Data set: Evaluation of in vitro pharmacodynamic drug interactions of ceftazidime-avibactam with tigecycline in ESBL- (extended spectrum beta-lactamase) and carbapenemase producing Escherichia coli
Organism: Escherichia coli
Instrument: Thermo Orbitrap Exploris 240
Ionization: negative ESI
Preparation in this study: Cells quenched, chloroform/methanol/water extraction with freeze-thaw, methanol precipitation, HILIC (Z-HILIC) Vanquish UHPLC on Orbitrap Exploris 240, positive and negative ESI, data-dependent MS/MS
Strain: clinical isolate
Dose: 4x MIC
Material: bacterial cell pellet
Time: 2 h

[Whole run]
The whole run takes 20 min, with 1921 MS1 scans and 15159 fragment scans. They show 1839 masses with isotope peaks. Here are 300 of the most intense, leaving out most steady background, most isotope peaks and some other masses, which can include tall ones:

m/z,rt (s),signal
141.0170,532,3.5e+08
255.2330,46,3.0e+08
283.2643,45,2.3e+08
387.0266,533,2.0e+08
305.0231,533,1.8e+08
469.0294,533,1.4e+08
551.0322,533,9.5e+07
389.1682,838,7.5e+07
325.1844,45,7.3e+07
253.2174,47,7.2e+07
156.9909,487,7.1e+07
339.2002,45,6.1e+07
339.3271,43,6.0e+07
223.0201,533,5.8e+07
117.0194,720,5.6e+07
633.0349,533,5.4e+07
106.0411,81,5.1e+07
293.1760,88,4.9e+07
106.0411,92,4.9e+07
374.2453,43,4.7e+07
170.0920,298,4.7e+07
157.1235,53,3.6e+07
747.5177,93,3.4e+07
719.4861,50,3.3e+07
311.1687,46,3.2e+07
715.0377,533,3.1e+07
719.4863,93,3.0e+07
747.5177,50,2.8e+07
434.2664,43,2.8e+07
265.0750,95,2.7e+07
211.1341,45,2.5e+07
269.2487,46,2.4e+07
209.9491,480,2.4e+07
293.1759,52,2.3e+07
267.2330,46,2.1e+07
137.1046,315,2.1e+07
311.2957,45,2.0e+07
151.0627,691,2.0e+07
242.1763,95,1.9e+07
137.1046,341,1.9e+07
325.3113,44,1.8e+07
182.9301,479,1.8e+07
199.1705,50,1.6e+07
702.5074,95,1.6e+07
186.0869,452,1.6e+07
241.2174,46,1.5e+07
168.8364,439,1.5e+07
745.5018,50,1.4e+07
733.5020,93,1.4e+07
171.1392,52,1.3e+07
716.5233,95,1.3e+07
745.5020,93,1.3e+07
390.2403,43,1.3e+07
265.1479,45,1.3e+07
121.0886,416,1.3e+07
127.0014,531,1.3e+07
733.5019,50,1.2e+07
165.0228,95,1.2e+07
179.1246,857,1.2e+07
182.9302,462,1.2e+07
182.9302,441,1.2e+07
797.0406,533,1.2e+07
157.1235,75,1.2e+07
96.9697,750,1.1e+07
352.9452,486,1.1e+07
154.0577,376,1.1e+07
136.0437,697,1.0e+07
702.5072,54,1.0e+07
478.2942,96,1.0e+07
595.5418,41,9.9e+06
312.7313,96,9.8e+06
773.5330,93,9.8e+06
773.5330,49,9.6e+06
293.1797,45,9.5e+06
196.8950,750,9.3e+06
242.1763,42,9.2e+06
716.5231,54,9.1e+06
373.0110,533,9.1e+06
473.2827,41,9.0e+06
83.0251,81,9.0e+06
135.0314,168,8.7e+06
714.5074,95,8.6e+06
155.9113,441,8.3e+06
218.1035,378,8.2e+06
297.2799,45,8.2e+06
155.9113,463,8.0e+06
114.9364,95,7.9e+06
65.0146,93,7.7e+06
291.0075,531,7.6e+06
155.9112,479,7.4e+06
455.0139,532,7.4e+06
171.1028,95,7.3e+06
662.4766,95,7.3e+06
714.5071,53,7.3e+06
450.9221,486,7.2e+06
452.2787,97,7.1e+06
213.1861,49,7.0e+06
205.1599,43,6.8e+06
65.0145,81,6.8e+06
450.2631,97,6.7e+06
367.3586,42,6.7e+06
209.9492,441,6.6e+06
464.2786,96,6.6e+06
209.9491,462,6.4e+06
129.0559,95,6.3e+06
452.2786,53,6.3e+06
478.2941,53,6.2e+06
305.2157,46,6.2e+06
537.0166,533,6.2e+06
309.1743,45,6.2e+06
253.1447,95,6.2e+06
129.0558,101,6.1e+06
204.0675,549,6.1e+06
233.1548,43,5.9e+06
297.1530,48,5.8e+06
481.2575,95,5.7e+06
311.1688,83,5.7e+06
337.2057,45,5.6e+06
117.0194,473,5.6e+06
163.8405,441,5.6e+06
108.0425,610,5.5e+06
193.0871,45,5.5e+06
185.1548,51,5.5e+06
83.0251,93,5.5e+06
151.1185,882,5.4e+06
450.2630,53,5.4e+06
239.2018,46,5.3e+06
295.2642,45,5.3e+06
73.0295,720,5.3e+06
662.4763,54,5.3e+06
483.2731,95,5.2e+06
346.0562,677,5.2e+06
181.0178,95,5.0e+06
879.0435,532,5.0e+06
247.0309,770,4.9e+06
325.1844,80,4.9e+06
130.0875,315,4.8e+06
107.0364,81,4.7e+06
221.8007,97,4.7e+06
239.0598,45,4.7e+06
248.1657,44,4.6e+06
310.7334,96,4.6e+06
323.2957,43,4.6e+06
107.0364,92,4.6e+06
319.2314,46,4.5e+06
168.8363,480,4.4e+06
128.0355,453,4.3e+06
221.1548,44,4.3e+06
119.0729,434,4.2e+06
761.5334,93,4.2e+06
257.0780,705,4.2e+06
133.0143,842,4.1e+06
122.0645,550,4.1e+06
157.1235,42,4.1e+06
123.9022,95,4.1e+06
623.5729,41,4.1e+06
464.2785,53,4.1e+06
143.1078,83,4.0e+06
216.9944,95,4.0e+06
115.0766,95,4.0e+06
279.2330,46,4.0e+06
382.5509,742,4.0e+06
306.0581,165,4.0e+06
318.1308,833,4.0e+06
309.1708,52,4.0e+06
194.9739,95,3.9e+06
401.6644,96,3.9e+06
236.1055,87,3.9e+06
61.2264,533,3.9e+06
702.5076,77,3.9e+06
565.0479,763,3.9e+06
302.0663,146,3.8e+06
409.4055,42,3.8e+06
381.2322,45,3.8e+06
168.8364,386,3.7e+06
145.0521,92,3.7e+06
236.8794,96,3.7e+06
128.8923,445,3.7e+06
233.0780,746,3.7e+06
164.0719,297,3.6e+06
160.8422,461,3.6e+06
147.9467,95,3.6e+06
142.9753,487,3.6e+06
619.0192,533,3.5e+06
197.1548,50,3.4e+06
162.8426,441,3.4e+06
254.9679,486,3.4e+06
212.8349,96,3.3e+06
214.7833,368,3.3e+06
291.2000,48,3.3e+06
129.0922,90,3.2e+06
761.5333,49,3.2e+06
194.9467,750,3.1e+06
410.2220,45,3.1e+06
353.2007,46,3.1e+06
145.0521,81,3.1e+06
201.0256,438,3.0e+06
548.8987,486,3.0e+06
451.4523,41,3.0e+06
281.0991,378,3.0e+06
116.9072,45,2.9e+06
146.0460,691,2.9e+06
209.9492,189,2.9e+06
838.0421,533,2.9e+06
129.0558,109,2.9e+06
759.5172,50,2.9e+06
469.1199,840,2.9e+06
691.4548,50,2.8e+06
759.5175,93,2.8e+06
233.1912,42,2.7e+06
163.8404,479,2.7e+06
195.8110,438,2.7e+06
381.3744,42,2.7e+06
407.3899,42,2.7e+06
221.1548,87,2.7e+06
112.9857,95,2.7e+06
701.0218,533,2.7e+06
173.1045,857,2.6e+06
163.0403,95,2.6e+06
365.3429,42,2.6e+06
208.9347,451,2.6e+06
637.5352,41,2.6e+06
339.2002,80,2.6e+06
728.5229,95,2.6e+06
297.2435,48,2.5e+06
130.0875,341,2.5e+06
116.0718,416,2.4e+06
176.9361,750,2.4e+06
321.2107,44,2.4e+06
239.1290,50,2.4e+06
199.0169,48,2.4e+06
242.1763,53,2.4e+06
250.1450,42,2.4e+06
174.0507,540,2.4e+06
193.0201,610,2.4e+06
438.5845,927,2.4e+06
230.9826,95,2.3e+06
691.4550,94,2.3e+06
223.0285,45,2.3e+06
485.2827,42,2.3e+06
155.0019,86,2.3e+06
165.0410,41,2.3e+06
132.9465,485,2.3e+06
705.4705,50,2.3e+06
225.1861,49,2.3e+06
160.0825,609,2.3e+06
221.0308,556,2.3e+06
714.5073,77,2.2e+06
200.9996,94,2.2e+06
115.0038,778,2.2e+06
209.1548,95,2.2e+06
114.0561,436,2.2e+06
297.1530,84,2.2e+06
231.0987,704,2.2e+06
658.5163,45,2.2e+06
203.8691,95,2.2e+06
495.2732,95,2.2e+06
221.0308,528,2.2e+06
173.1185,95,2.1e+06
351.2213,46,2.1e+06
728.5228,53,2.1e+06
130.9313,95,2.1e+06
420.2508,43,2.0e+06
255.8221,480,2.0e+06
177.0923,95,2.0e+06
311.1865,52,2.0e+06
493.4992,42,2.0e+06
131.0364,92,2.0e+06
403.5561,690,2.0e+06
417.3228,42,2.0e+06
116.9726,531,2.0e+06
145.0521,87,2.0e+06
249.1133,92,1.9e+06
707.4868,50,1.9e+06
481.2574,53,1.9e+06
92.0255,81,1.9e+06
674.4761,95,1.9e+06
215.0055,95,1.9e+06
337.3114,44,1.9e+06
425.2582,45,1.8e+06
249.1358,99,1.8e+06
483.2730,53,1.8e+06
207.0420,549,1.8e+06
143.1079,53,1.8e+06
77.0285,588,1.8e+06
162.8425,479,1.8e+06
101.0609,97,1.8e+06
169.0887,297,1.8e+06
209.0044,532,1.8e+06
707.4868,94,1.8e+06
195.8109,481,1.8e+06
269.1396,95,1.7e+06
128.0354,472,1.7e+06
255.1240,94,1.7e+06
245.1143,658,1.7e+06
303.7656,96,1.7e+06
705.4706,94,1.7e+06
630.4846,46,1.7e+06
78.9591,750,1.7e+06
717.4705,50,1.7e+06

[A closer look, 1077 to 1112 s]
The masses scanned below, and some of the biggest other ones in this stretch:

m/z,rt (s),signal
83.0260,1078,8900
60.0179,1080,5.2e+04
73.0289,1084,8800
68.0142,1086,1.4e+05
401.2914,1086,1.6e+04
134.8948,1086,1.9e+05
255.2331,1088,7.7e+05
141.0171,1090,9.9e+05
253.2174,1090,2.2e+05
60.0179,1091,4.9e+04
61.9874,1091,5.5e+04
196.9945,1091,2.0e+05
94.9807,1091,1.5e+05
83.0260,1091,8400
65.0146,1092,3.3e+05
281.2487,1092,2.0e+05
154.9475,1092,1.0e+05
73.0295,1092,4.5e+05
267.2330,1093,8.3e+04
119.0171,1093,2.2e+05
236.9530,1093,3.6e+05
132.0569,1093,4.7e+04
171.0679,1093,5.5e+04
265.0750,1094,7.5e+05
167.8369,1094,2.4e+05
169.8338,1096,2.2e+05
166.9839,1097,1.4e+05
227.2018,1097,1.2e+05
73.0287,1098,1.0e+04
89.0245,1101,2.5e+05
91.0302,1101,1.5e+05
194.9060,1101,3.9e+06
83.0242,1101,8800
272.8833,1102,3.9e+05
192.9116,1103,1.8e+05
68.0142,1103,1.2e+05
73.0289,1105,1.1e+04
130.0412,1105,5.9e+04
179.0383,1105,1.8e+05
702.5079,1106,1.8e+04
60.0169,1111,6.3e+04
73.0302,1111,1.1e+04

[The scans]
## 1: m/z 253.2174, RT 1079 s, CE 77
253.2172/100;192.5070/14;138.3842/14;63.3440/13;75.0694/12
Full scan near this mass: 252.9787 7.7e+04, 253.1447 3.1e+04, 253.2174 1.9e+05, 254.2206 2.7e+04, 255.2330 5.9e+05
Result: Composition C16H29O2-; not identified further. This scan alone may not settle the call.

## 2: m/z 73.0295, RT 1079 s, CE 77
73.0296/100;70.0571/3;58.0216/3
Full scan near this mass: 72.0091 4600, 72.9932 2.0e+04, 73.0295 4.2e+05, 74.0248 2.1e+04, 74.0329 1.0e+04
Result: Tentative composition C3H5O2-. This scan alone may not settle the call.

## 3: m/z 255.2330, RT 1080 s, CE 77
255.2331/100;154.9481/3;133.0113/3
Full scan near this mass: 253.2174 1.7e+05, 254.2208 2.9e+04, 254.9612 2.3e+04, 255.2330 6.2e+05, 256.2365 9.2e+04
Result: Composition C16H31O2-; not identified further. This scan alone may not settle the call.

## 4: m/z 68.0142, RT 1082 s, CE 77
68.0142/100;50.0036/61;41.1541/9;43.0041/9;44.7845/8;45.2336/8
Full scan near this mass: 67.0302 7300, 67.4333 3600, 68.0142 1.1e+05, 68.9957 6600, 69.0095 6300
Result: C3H2NO-; most likely C3H3NO as [M-H]-. No structure assigned. This scan alone may not settle the call. Confidence 0.85.
Peak formulas, by exact mass:
50.0036 = C3N- (H2O lost)
68.0142 = C3H2NO- (precursor)

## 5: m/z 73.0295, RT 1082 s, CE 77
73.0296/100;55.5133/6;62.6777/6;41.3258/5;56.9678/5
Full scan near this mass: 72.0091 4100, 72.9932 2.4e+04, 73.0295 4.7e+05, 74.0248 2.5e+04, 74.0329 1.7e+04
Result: Composition C3H5O2-; not identified further. This scan alone may not settle the call.

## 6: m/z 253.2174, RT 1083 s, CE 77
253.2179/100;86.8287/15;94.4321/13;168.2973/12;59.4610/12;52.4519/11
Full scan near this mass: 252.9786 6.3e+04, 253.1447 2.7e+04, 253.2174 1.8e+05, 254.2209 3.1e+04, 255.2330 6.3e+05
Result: Composition C16H29O2-; not identified further. This scan alone may not settle the call.

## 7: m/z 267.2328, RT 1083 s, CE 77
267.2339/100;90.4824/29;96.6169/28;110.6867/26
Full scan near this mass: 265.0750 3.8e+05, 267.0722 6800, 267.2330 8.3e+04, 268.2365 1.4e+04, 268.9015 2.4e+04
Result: Tentative composition C17H31O2-. This scan alone may not settle the call.

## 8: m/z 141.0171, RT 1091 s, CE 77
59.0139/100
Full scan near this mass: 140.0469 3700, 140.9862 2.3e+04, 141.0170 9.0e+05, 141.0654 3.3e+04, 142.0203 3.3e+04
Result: Tentative composition C4H6NaO4-. This ion alone may not settle the call. Confidence 0.86.
Peak formulas, by exact mass:
59.0139 = C2H3O2- (C2H3NaO2 lost)

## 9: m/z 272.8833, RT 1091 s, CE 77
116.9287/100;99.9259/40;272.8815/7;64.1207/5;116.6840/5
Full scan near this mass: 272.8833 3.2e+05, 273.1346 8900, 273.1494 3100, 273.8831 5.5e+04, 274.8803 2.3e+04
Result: Likely inorganic or metal-containing ion. This scan alone may not settle the call. Confidence 0.78.

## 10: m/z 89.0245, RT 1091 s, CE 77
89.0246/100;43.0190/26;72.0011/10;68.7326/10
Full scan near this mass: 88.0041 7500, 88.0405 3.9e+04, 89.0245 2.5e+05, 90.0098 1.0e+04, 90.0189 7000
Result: Composition C3H5O3-; not identified further. Confidence 1.00.
Peak formulas, by exact mass:
43.0190 = C2H3O- (CH2O2 lost)
89.0246 = C3H5O3- (precursor)

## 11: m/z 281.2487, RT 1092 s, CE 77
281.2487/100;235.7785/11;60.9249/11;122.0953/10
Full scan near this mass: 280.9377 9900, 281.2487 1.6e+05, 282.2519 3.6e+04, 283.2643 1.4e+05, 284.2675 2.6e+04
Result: Composition C18H33O2-; not identified further.

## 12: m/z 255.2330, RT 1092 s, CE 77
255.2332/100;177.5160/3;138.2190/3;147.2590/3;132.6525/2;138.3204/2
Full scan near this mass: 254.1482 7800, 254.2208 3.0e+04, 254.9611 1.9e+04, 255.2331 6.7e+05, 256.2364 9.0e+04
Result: Composition C16H31O2-; not identified further. This scan alone may not settle the call.

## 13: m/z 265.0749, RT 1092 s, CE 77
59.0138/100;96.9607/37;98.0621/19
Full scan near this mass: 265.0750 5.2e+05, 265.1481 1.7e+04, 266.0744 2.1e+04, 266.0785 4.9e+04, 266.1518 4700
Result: Tentative composition C10H17O6S-. Confidence 0.89.
Peak formulas, by exact mass:
59.0138 = C2H3O2-
96.9607 = HO4S-

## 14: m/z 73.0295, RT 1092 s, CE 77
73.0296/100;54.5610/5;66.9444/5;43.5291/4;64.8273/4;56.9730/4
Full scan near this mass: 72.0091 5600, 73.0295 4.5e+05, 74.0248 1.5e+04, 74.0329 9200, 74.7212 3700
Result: Composition C3H5O2-; not identified further. This scan alone may not settle the call.

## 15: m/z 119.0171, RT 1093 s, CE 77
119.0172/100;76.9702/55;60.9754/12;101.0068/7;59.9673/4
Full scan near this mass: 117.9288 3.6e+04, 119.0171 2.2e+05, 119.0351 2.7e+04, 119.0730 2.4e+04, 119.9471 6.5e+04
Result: Tentative composition C4H7O2S-. Confidence 0.51. Likely class: Sulfonyls.
Peak formulas, by exact mass:
60.9754 = CHOS- (C3H6O lost)
76.9702 = CHO2S- (C3H6 lost)
101.0068 = C4H5OS- (H2O lost)
119.0172 = C4H7O2S- (precursor)

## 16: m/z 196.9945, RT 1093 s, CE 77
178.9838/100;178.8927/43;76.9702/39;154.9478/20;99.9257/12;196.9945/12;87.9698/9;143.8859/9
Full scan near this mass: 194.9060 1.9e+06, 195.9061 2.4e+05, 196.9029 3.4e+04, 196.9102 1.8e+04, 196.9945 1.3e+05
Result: Likely inorganic or metal-containing ion. Confidence 0.80.

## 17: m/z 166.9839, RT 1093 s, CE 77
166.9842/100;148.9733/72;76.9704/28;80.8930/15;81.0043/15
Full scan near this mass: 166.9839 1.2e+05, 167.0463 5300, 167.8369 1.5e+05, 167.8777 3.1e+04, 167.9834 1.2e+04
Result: Tentative composition C4H7O3S2-. This scan alone may not settle the call. Confidence 0.88.
Peak formulas, by exact mass:
76.9704 = CHO2S- (C3H6OS lost)
148.9733 = C4H5O2S2- (H2O lost)
166.9842 = C4H7O3S2- (precursor)
Structure candidates for C4H8O3S2 [M-H]-, most likely first:
2,3-bis(sulfanyl)oxolane-2,4-diol, OC1COC(O)(S)C1S 5%
CSS(=O)(=O)C=CCO (in silico) 4%
2-hydroxy-2-(2-sulfanylethylsulfanyl)acetic acid, O=C(O)C(O)SCCS 3%
other 88%

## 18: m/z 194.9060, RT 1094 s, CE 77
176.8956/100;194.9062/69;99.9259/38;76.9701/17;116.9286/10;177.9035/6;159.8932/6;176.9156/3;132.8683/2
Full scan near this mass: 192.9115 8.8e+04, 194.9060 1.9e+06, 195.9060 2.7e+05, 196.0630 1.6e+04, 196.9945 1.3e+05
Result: Likely inorganic or metal-containing ion. Confidence 0.80.

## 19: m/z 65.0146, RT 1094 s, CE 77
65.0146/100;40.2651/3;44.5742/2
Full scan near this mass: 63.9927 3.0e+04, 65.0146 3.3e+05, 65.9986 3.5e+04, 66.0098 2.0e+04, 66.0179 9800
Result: Composition C3HN2-; not identified further. This scan alone may not settle the call.

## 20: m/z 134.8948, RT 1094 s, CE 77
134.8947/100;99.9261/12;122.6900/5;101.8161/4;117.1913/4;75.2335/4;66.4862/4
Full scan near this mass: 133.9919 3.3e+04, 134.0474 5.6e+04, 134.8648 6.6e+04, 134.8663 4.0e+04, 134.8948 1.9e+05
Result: Likely inorganic or metal-containing ion. This scan alone may not settle the call. Confidence 0.78.

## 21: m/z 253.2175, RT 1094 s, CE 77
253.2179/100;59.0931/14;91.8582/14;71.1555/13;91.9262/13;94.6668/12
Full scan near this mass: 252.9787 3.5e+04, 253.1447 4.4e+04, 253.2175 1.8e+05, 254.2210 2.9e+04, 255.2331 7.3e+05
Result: Composition C16H29O2-; not identified further. This scan alone may not settle the call.

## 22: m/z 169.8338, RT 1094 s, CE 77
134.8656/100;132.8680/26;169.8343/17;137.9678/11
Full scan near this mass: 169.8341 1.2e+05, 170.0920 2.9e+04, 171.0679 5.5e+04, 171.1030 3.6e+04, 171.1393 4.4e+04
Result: Likely inorganic or metal-containing ion. This scan alone may not settle the call. Confidence 0.78.

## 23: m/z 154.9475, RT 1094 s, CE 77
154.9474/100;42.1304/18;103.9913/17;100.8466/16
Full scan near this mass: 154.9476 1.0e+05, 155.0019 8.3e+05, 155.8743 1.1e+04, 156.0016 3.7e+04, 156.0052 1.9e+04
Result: Tentative composition C2H3O4S2-. This scan alone may not settle the call. The spectrum may be mixed.

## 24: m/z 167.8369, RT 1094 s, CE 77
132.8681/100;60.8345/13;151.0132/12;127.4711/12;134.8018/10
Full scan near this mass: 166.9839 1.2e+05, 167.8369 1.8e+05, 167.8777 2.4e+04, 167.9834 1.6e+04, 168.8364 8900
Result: Likely inorganic or metal-containing ion. This scan alone may not settle the call. Confidence 0.78.

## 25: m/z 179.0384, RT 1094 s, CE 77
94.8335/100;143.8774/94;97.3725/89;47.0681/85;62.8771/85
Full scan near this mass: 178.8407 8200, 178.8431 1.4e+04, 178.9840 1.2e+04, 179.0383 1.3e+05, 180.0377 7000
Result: Tentative composition C6H11O4S-. This scan alone may not settle the call. Some main peaks are unassigned, so the spectrum may be mixed.

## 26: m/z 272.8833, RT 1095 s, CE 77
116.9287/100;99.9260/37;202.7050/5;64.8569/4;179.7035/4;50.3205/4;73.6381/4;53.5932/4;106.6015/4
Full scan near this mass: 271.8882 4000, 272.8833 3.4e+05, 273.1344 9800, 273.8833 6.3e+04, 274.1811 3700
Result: Likely inorganic or metal-containing ion. This scan alone may not settle the call. Confidence 0.78.

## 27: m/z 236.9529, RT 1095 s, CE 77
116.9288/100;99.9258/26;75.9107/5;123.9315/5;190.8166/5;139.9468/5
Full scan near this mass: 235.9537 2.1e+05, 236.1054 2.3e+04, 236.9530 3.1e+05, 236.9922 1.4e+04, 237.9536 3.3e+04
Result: Likely inorganic or metal-containing ion. This scan alone may not settle the call. Confidence 0.78.

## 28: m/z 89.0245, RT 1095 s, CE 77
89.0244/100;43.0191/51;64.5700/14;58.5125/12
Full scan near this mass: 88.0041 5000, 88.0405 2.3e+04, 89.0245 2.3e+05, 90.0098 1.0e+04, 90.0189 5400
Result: Composition C3H5O3-; not identified further. This scan alone may not settle the call. Confidence 0.98.
Peak formulas, by exact mass:
43.0191 = C2H3O- (CH2O2 lost)
89.0244 = C3H5O3- (precursor)

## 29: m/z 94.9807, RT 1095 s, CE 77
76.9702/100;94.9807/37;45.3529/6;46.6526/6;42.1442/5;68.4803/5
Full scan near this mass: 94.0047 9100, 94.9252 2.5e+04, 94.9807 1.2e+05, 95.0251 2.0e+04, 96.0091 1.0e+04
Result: CH3O3S-; most likely CH4O3S as [M-H]-. No structure assigned. This scan alone may not settle the call. Confidence 0.78.
Peak formulas, by exact mass:
76.9702 = CHO2S- (H2O lost)
94.9807 = CH3O3S- (precursor)
Structure candidates for CH4O3S [M-H]-, most likely first:
Methanesulfonic acid, CS(=O)(=O)O 29%
C=S(=O)(O)O 5%
hydroxymethanesulfinic acid, O=S(O)CO 3%
other 63%

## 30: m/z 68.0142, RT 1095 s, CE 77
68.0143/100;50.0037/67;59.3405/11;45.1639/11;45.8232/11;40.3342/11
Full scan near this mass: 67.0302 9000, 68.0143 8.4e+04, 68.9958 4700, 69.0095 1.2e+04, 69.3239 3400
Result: C3H2NO-; most likely C3H3NO as [M-H]-. No structure assigned. This scan alone may not settle the call. Confidence 0.84.
Peak formulas, by exact mass:
50.0037 = C3N- (H2O lost)
68.0143 = C3H2NO- (precursor)

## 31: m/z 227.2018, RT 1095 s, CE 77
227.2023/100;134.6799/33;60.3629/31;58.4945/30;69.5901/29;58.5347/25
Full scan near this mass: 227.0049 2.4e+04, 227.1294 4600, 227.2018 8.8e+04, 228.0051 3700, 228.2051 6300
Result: Composition C14H27O2-; not identified further. This scan alone may not settle the call. Some main peaks are unassigned, so the spectrum may be mixed.

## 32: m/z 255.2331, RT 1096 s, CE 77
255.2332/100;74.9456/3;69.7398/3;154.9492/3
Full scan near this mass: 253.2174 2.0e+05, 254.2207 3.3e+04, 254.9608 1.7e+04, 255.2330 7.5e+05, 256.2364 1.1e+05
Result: Tentative composition C16H31O2-.

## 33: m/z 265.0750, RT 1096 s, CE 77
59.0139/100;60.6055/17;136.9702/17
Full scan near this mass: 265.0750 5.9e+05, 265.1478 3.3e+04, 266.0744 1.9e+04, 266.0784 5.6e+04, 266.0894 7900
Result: Composition C10H17O6S-; not identified further. This scan alone may not settle the call. Confidence 0.92.
Peak formulas, by exact mass:
59.0139 = C2H3O2-

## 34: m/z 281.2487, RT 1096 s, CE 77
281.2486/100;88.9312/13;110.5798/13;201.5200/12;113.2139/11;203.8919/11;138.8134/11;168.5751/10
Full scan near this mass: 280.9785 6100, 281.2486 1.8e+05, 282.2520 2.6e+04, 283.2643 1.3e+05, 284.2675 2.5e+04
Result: Composition C18H33O2-; not identified further. This scan alone may not settle the call.

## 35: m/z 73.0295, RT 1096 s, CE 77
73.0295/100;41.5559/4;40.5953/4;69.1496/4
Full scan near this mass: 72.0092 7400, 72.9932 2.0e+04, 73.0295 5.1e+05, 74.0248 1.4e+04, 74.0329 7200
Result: Composition C3H5O2-; not identified further. This scan alone may not settle the call.

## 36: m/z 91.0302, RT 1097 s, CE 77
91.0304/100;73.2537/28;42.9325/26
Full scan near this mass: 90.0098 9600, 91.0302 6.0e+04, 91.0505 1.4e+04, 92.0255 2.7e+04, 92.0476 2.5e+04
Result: Composition C5H3N2-; not identified further. This scan alone may not settle the call.

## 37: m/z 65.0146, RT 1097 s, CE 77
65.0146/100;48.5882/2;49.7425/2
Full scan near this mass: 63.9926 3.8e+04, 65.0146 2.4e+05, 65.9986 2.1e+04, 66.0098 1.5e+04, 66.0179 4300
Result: Composition C3HN2-; not identified further. This scan alone may not settle the call.

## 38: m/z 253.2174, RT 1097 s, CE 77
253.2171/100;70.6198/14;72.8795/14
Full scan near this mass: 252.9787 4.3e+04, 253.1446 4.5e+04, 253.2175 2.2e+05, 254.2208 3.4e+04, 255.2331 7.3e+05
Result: Composition C16H29O2-; not identified further. This scan alone may not settle the call.

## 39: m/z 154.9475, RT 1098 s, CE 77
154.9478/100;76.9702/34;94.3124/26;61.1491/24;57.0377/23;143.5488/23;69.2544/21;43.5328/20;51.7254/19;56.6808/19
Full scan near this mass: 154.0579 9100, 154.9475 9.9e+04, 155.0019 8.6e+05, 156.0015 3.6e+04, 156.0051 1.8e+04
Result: Tentative composition C2H3O4S2-. This scan alone may not settle the call. Some main peaks are unassigned, so the spectrum may be mixed. The spectrum may be mixed.

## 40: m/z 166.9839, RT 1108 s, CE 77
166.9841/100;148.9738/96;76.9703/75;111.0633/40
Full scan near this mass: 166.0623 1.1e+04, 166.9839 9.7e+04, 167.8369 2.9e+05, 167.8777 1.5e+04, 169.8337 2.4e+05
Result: Tentative composition C4H7O3S2-. This scan alone may not settle the call. Confidence 0.86.
Peak formulas, by exact mass:
76.9703 = CHO2S- (C3H6OS lost)
148.9738 = C4H5O2S2- (H2O lost)
166.9841 = C4H7O3S2- (precursor)

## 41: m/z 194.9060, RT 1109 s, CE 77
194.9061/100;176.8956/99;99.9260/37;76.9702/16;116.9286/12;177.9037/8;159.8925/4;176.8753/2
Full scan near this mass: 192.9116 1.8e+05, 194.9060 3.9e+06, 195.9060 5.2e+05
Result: Likely inorganic or metal-containing ion. Confidence 0.80.

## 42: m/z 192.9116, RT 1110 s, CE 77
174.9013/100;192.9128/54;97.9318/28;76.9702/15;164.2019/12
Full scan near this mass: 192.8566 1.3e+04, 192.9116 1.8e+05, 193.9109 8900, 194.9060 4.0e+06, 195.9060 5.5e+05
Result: Likely inorganic or metal-containing ion. This scan alone may not settle the call. Confidence 0.78.

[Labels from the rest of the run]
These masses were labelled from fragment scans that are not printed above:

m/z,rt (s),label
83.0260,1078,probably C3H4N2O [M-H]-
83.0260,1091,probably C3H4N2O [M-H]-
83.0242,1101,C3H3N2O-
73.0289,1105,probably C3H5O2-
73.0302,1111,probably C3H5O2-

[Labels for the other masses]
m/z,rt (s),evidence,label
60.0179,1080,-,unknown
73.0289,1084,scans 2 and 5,tentatively C3H5O2-
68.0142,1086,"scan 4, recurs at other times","probably C3H3NO [M-H]- (perhaps background, or a peak's tail)"
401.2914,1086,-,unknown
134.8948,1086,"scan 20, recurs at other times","probably an inorganic or metal-containing ion (perhaps background, or a peak's tail)"
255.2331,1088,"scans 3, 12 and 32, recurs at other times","probably C16H31O2- (perhaps background, or a peak's tail)"
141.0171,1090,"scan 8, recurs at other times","tentatively C4H6NaO4- (perhaps background, or a peak's tail)"
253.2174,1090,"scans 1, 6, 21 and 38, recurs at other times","probably C16H29O2- (perhaps background, or a peak's tail)"
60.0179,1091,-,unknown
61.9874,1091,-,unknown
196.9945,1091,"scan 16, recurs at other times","probably an inorganic or metal-containing ion (perhaps background, or a peak's tail)"
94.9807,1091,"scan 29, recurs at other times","probably CH4O3S [M-H]- (perhaps background, or a peak's tail)"
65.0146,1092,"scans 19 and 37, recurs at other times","probably C3HN2- (perhaps background, or a peak's tail)"
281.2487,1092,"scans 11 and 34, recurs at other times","probably C18H33O2- (perhaps background, or a peak's tail)"
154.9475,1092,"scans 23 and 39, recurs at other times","tentatively C2H3O4S2- (the spectrum may be mixed) (perhaps background, or a peak's tail)"
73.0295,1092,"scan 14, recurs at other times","probably C3H5O2- (perhaps background, or a peak's tail)"
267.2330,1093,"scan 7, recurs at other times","tentatively C17H31O2- (perhaps background, or a peak's tail)"
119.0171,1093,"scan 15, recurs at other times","tentatively C4H7O2S- (perhaps background, or a peak's tail)"
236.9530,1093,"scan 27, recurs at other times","probably an inorganic or metal-containing ion (perhaps background, or a peak's tail)"
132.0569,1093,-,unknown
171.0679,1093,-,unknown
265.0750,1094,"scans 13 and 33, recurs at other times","tentatively C10H17O6S- (perhaps background, or a peak's tail)"
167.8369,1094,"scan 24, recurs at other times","probably an inorganic or metal-containing ion (perhaps background, or a peak's tail)"
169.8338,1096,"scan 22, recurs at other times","probably an inorganic or metal-containing ion (perhaps background, or a peak's tail)"
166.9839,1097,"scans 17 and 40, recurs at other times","tentatively C4H7O3S2- (perhaps background, or a peak's tail)"
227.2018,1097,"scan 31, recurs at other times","probably C14H27O2- (the spectrum may be mixed) (perhaps background, or a peak's tail)"
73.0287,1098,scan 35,probably C3H5O2-
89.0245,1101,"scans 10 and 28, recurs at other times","C3H5O3- (perhaps background, or a peak's tail)"
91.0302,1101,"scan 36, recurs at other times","probably C5H3N2- (perhaps background, or a peak's tail)"
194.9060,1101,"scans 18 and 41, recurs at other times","probably an inorganic or metal-containing ion (perhaps background, or a peak's tail)"
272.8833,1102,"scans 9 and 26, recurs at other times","probably an inorganic or metal-containing ion (perhaps background, or a peak's tail)"
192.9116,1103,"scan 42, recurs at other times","probably an inorganic or metal-containing ion (perhaps background, or a peak's tail)"
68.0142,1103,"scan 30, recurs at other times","probably C3H3NO [M-H]- (perhaps background, or a peak's tail)"
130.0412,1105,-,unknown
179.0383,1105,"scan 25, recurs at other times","tentatively C6H11O4S- (the spectrum may be mixed) (perhaps background, or a peak's tail)"
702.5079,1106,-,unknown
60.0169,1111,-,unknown